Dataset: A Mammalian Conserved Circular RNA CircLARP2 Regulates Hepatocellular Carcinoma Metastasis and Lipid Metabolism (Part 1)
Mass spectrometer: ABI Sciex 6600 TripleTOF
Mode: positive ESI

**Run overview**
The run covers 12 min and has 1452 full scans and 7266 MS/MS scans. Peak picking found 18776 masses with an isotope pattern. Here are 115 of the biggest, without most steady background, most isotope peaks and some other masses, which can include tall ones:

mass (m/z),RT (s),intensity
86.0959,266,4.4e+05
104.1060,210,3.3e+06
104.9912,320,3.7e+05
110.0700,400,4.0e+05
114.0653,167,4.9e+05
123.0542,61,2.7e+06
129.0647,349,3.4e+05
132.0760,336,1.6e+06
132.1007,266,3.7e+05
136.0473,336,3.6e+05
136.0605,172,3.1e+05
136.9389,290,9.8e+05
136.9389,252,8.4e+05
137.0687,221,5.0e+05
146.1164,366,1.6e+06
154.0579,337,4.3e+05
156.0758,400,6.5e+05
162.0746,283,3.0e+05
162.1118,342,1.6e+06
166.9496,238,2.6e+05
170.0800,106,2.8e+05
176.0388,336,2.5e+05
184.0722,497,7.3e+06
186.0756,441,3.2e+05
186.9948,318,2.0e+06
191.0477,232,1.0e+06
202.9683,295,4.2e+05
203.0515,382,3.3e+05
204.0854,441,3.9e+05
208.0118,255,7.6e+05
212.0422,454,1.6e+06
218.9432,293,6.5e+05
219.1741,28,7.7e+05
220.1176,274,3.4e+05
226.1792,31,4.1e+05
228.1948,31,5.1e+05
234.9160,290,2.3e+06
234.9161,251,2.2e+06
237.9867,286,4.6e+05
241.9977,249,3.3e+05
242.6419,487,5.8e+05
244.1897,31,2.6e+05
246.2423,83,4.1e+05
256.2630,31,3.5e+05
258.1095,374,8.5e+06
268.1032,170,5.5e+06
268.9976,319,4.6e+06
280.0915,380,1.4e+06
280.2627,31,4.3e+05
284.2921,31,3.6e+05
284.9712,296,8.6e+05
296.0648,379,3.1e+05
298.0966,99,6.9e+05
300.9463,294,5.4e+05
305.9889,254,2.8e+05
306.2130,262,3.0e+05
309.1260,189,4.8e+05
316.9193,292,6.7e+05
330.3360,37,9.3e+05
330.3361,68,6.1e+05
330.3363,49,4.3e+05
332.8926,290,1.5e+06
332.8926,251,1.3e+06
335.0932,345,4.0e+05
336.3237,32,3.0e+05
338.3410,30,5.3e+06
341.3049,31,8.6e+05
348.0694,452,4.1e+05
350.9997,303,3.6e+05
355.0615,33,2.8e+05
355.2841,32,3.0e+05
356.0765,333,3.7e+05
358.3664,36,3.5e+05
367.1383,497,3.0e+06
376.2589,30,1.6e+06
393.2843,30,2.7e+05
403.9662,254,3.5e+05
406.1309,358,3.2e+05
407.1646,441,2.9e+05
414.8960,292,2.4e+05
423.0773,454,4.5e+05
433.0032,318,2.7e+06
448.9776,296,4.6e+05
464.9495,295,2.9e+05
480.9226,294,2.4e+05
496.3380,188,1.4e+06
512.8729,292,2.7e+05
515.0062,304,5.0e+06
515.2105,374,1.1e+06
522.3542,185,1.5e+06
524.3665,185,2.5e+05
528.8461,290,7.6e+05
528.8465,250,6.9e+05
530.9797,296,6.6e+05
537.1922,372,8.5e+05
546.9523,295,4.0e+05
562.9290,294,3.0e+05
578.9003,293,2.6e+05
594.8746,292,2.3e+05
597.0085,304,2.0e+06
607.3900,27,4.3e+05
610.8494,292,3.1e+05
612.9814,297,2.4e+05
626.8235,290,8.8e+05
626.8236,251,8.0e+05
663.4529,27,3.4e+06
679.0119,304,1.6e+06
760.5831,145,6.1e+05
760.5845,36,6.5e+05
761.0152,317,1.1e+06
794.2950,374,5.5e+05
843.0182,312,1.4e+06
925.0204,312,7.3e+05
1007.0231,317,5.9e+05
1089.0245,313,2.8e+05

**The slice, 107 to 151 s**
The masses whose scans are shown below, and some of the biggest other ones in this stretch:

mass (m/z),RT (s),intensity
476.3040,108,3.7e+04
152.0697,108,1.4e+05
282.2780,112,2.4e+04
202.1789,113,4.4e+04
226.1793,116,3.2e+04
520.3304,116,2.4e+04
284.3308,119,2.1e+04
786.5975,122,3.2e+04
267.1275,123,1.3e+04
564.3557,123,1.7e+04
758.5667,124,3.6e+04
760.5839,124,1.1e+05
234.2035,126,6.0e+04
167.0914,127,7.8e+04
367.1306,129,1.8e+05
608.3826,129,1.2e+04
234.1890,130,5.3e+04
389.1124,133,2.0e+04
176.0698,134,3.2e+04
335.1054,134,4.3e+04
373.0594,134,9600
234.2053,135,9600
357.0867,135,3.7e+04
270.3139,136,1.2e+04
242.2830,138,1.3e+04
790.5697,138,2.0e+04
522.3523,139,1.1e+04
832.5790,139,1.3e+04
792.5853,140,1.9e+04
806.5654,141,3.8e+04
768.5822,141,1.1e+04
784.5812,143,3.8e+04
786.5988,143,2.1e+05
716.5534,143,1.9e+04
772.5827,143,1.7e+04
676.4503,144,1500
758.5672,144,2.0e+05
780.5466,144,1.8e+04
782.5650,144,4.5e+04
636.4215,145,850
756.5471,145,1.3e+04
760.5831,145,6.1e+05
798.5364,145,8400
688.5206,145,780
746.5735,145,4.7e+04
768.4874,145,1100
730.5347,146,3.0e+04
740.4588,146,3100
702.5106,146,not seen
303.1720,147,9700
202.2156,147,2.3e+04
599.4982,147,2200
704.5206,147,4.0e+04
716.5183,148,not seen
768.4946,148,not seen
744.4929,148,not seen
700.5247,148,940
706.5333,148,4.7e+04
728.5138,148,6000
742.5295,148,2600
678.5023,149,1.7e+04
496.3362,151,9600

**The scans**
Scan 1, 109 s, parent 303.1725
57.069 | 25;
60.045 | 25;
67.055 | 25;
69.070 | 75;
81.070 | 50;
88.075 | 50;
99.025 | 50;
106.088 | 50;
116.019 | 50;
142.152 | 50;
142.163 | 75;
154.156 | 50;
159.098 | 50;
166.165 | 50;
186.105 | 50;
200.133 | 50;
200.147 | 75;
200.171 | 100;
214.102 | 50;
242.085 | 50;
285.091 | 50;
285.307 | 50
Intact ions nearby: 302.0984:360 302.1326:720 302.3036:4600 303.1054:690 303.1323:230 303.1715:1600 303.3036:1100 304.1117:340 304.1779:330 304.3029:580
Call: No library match. Formula: undetermined. Fragments with one fitting formula: 88.075 C4H10NO+, 81.070 C6H9+, 69.070 C5H9+, 67.055 C5H7+, 60.045 C2H6NO+, 57.069 C4H9+. The spectrum may be mixed.

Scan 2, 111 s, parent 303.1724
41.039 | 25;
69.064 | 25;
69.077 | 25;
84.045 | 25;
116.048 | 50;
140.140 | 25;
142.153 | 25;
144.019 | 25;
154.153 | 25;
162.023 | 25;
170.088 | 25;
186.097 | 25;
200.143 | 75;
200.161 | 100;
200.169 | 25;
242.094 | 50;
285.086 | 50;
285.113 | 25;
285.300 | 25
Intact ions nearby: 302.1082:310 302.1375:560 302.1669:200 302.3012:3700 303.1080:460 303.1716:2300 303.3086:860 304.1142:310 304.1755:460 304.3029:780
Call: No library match. Formula: undetermined. Fragments with one fitting formula: 84.045 C4H6NO+, 41.039 C3H5+. Commonly read as 84.045 (glutamate or glutamine fragment), though other structures fit.

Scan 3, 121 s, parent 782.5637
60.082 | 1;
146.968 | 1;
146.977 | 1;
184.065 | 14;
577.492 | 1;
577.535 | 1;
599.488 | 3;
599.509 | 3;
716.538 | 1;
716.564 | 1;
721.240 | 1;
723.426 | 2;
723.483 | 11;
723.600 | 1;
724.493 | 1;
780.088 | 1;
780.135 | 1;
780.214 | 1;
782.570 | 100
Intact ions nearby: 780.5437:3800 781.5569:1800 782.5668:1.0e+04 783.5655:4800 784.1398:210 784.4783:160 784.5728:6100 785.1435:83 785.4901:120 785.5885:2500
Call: Ion C42H82NNaO8P+, likely [M+Na]+ of C42H82NO8P; structure open. Likely class: Glycerophospholipids.
Peak formulas, by exact mass: m/z 60.082 C3H10N+; m/z 599.509 C34H73NaO4P+; m/z 716.564 C40H79NO7P+; m/z 724.493 C38H72NNaO8P+; m/z 782.570 precursor

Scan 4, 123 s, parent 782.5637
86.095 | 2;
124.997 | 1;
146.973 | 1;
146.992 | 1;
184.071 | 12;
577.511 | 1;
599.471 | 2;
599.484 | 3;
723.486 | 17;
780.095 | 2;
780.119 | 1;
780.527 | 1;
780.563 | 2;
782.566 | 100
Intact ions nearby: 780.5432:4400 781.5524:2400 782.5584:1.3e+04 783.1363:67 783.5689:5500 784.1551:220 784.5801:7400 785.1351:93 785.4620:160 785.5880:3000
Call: Likely the lipid PC 34:1 (C42H82NO8P, [M+Na]+).
Peak formulas, by exact mass: m/z 86.095 C5H12N+; m/z 723.486 C39H73NaO8P+; m/z 782.566 precursor

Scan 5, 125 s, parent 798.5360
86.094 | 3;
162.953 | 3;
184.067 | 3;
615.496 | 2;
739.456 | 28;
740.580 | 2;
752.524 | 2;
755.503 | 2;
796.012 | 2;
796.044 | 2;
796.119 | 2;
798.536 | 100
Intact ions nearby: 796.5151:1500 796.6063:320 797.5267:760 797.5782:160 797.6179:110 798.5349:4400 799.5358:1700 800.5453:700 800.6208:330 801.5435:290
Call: Comes out with scan 4, and the two masses fit one molecule, C42H82NO8P, as [M+Na]+ there and [M+K]+ here. The ion is then C42H82KNO8P+.

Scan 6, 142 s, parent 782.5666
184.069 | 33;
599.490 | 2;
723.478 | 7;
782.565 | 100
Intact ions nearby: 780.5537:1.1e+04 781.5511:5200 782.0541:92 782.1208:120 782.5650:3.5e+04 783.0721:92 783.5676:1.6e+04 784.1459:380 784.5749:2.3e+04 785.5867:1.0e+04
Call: Tentative composition C42H82NNaO8P+.

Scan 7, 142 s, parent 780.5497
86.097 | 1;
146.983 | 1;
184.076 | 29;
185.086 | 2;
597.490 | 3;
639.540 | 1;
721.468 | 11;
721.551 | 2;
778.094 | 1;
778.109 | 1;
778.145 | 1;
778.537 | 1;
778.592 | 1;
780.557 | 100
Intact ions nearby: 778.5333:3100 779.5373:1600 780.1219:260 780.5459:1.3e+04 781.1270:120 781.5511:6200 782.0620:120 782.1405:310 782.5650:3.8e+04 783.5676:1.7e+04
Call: Tentative composition C42H80NNaO8P+. Likely class: Glycerophospholipids.
Peak formulas, by exact mass: m/z 86.097 C5H12N+; m/z 146.983 C4H4O4P+; m/z 184.076 C12H10NO+; m/z 780.557 precursor

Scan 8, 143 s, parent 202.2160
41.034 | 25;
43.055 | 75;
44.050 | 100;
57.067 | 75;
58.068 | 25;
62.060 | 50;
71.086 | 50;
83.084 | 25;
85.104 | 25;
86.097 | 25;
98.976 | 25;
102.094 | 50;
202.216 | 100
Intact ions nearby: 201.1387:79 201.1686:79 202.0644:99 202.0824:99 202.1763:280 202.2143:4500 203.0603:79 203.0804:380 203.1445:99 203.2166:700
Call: Ion C12H28NO+, likely [M+H]+ of C12H27NO; structure open. Likely class: Organonitrogen compounds. A better scan would help confirm this.
Peak formulas, by exact mass: m/z 43.055 C3H7+; m/z 44.050 C2H6N+; m/z 62.060 C2H8NO+; m/z 71.086 C5H11+; m/z 86.097 C5H12N+; m/z 202.216 precursor

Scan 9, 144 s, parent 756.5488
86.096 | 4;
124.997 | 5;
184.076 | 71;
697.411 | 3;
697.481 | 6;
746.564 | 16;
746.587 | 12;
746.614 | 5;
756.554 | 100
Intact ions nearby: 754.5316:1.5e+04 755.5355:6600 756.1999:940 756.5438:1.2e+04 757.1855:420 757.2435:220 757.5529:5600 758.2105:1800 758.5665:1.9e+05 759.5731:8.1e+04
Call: Ion C42H79NO8P+, likely [M+H]+ of C42H78NO8P; structure open. Likely class: Glycerophospholipids. A better scan would help confirm this.
Peak formulas, by exact mass: m/z 86.096 C5H12N+; m/z 184.076 C12H10NO+; m/z 697.481 C39H70O8P+; m/z 756.554 precursor

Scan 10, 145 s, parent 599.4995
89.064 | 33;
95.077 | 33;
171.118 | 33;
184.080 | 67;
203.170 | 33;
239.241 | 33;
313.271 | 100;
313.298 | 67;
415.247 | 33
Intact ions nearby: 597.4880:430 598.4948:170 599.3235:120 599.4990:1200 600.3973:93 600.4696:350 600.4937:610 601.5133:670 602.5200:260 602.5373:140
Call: Tentative composition C37H68NaO4+. Another ion of the same compound would help confirm this.

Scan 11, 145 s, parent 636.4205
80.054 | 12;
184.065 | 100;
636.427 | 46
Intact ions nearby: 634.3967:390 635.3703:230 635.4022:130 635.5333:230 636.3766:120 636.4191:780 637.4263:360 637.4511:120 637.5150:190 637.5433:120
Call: Composition C32H63NO9P+; not identified further. Likely class: Glycerophospholipids. A better scan would help confirm this.

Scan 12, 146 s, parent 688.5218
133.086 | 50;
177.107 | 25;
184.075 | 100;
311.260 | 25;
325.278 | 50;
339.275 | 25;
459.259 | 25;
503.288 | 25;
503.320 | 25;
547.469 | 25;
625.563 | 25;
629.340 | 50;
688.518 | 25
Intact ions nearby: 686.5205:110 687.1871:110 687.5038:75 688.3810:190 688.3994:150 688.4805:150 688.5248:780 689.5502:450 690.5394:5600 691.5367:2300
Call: Ion C38H75NO7P+, likely [M+H]+ of C38H74NO7P; structure open. A better scan would help confirm this.
Peak formulas, by exact mass: m/z 311.260 C19H35O3+; m/z 547.469 C35H63O4+

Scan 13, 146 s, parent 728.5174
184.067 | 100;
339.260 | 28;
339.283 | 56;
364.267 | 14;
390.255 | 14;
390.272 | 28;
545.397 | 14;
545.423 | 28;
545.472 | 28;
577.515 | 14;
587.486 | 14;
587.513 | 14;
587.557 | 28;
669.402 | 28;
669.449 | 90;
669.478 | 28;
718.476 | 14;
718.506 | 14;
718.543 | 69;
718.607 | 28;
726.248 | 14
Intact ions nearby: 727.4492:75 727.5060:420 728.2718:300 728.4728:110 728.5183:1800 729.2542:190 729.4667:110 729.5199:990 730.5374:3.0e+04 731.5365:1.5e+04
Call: Tentative composition C40H75NO8P+. A better scan would help confirm this.

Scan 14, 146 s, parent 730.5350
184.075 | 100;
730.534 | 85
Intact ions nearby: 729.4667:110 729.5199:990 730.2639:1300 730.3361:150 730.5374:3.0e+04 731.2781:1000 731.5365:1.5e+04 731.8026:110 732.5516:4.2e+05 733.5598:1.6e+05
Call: Fragments are those of a phosphatidylcholine. Mass fits PC 32:2, C40H76NO8P, as [M+H]+.

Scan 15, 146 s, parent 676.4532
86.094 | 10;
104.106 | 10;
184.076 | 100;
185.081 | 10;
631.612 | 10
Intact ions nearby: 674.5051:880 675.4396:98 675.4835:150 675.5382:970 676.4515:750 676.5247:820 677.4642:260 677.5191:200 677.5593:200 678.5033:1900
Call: Ion C35H67NO9P+, likely [M+H]+ of C35H66NO9P; structure open. Likely class: Glycerophospholipids. The spectrum may be mixed.
Peak formulas, by exact mass: m/z 104.106 C5H14NO+; m/z 184.076 C12H10NO+

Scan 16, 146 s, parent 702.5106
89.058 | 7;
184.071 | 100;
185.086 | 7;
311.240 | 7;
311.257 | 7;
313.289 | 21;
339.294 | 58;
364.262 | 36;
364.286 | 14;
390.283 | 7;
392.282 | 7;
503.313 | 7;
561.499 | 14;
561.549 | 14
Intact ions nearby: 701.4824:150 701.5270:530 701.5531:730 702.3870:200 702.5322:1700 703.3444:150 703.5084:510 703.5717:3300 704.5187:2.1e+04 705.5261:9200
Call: Tentative composition C38H73NO8P+. A better scan would help confirm this.
Peak formulas, by exact mass: m/z 311.257 C19H35O3+; m/z 313.289 C23H37+; m/z 364.286 C22H38NO3+; m/z 392.282 C23H38NO4+; m/z 503.313 C26H48O7P+; m/z 561.499 C33H70O4P+

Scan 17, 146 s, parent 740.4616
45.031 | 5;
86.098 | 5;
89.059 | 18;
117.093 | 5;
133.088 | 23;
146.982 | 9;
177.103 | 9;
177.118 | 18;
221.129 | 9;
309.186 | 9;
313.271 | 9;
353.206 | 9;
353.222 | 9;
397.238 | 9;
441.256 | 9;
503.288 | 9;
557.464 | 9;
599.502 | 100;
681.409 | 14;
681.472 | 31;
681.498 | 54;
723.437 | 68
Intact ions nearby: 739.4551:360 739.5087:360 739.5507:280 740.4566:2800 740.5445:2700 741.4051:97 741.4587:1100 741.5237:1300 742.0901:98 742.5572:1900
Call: A weak lead: PC 30:2, C38H72NO8P, [M+K]+. Another ion of the same compound would help confirm this.
Peak formulas, by exact mass: m/z 86.098 C5H12N+; m/z 309.186 C21H25O2+; m/z 313.271 C19H37O3+; m/z 441.256 C22H43KO4P+; m/z 503.288 C24H49KO6P+; m/z 723.437 C38H69KO8P+

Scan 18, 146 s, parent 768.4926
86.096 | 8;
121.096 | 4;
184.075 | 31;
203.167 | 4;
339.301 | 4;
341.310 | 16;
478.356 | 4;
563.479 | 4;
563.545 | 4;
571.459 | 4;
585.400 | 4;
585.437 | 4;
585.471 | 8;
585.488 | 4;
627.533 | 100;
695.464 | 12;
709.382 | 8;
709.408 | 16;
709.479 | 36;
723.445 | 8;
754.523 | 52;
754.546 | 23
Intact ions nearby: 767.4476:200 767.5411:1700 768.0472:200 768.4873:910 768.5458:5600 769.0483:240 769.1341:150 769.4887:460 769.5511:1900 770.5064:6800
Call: Comes out with scan 14, and together they fit one molecule, C40H76NO8P, as [M+H]+ there and [M+K]+ here. That would make the ion C40H76KNO8P+.
Peak formulas, by exact mass: m/z 86.096 C5H12N+; m/z 339.301 C25H39+

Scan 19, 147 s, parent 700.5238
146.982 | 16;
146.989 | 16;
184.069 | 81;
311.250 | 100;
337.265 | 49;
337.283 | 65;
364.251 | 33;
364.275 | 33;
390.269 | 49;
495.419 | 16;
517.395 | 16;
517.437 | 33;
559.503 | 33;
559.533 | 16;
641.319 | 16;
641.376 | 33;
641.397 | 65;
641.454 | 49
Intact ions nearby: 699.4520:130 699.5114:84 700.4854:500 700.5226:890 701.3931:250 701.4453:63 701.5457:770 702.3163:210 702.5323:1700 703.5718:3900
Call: Tentative composition C39H75NO7P+. Likely class: Glycerophospholipids. A better scan would help confirm this.
Peak formulas, by exact mass: m/z 495.419 C27H60O5P+; m/z 641.454 C36H66O7P+

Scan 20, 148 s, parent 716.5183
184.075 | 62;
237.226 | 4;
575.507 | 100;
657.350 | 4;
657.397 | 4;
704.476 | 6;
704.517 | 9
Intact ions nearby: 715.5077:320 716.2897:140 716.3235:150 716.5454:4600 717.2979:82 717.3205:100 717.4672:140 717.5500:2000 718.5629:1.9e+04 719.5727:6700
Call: Composition C39H75NO8P+; not identified further. Likely class: Glycerophospholipids.
Peak formulas, by exact mass: m/z 575.507 C37H67O4+

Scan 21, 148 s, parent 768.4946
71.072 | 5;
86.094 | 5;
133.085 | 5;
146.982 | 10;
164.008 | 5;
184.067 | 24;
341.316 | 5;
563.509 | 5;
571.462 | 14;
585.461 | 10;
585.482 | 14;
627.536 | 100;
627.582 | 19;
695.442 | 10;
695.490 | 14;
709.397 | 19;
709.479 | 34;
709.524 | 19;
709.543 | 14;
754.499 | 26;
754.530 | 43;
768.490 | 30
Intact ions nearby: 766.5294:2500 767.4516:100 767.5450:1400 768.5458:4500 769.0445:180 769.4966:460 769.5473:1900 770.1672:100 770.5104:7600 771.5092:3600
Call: Tentative composition C40H76KNO8P+. Another ion of the same compound would help confirm this.

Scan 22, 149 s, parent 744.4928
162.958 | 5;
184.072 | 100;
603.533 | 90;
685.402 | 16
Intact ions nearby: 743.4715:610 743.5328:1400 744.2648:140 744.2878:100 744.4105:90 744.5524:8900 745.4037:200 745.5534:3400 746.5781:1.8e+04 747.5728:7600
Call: A weak lead: PC 30:0, C38H76NO8P, [M+K]+. Another ion of the same compound would help confirm this.

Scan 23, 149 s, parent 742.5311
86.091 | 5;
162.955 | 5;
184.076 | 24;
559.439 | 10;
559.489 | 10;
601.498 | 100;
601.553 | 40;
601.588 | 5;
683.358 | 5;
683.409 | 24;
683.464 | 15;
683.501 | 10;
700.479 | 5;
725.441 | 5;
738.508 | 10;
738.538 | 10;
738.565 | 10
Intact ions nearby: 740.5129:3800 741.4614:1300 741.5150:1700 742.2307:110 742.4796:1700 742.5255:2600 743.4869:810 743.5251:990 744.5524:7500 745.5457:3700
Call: A weak lead: PE 36:3, C41H76NO8P, [M+H]+. A better scan would help confirm this.
Peak formulas, by exact mass: m/z 184.076 C12H10NO+; m/z 559.439 C35H59O5+; m/z 601.553 C40H73O3+; m/z 683.464 C38H68O8P+; m/z 683.501 C39H72O7P+

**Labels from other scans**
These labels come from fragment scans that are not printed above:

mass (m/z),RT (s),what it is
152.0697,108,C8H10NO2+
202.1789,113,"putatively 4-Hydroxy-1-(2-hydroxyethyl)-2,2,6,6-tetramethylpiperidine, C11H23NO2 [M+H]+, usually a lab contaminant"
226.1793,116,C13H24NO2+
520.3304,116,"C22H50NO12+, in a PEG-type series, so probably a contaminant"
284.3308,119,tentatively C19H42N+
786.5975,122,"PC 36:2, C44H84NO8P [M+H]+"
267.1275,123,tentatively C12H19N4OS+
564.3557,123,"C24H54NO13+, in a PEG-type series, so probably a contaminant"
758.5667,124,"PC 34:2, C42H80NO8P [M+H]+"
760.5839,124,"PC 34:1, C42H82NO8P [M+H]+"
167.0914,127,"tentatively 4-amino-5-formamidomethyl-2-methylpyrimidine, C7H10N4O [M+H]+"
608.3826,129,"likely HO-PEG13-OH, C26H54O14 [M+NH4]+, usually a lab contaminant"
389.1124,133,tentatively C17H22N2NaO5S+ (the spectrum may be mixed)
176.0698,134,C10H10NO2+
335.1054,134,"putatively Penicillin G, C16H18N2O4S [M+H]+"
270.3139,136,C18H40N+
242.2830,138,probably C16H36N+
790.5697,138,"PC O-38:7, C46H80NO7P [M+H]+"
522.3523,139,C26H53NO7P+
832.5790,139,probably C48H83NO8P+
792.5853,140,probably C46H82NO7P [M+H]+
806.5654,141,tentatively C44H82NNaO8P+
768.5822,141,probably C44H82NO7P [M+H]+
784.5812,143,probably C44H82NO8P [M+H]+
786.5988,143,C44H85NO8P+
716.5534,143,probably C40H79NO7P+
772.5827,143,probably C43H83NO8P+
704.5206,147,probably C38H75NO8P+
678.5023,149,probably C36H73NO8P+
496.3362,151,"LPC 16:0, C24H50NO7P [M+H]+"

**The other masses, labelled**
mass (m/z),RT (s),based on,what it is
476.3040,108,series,"likely an ethoxylated polymer, in a series with steps of C2H4O"
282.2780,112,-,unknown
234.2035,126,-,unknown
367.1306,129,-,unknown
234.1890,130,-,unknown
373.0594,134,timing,probably [M+K]+ of the molecule that gives 335.1054 (putatively Penicillin G)
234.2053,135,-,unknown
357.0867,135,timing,probably [M+Na]+ of the molecule that gives 335.1054 (putatively Penicillin G)
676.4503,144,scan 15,probably C35H66NO9P [M+H]+ (the spectrum may be mixed)
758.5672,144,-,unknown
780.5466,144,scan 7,tentatively C42H80NNaO8P+
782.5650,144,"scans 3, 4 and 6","likely PC 34:1, C42H82NO8P [M+Na]+"
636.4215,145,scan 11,probably C32H63NO9P+
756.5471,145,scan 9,probably C42H78NO8P [M+H]+
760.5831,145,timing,probably [M+H]+ of the molecule that gives 782.5650 (likely PC 34:1)
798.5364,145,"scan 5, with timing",probably [M+K]+ of the molecule that gives 782.5650 (likely PC 34:1)
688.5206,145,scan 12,probably C38H74NO7P [M+H]+
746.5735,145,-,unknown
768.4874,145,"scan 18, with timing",probably [M+K]+ of the molecule that gives 730.5347 (PC 32:2)
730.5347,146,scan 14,"PC 32:2, C40H76NO8P [M+H]+"
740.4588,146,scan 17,"tentatively PC 30:2, C38H72NO8P [M+K]+"
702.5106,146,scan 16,"tentatively C38H73NO8P+ (not in the survey scan, so doubtful)"
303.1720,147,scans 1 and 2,unknown
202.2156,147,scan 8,probably C12H27NO [M+H]+
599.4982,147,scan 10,tentatively C37H68NaO4+
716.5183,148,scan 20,"C39H75NO8P+ (not in the survey scan, so doubtful)"
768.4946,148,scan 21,"tentatively C40H76KNO8P+ (not in the survey scan, so doubtful)"
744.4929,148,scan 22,"tentatively PC 30:0, C38H76NO8P [M+K]+ (not in the survey scan, so doubtful)"
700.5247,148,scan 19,tentatively C39H75NO7P+
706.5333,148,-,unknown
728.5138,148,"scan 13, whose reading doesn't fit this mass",unknown
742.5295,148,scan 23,"tentatively PE 36:3, C41H76NO8P [M+H]+"

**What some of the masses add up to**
- At 134 s, 3 masses probably come from one molecule, putatively Penicillin G (C16H18N2O4S): 335.1054 [M+H]+, 357.0867 [M+Na]+ and 373.0594 [M+K]+.
- At 144 s, 3 masses probably come from one molecule, likely PC 34:1 (C42H82NO8P): 782.5650 [M+Na]+, 760.5831 [M+H]+ and 798.5364 [M+K]+.
- At 146 s, 2 masses probably come from one molecule, PC 32:2 (C40H76NO8P): 730.5347 [M+H]+ and 768.4874 [M+K]+.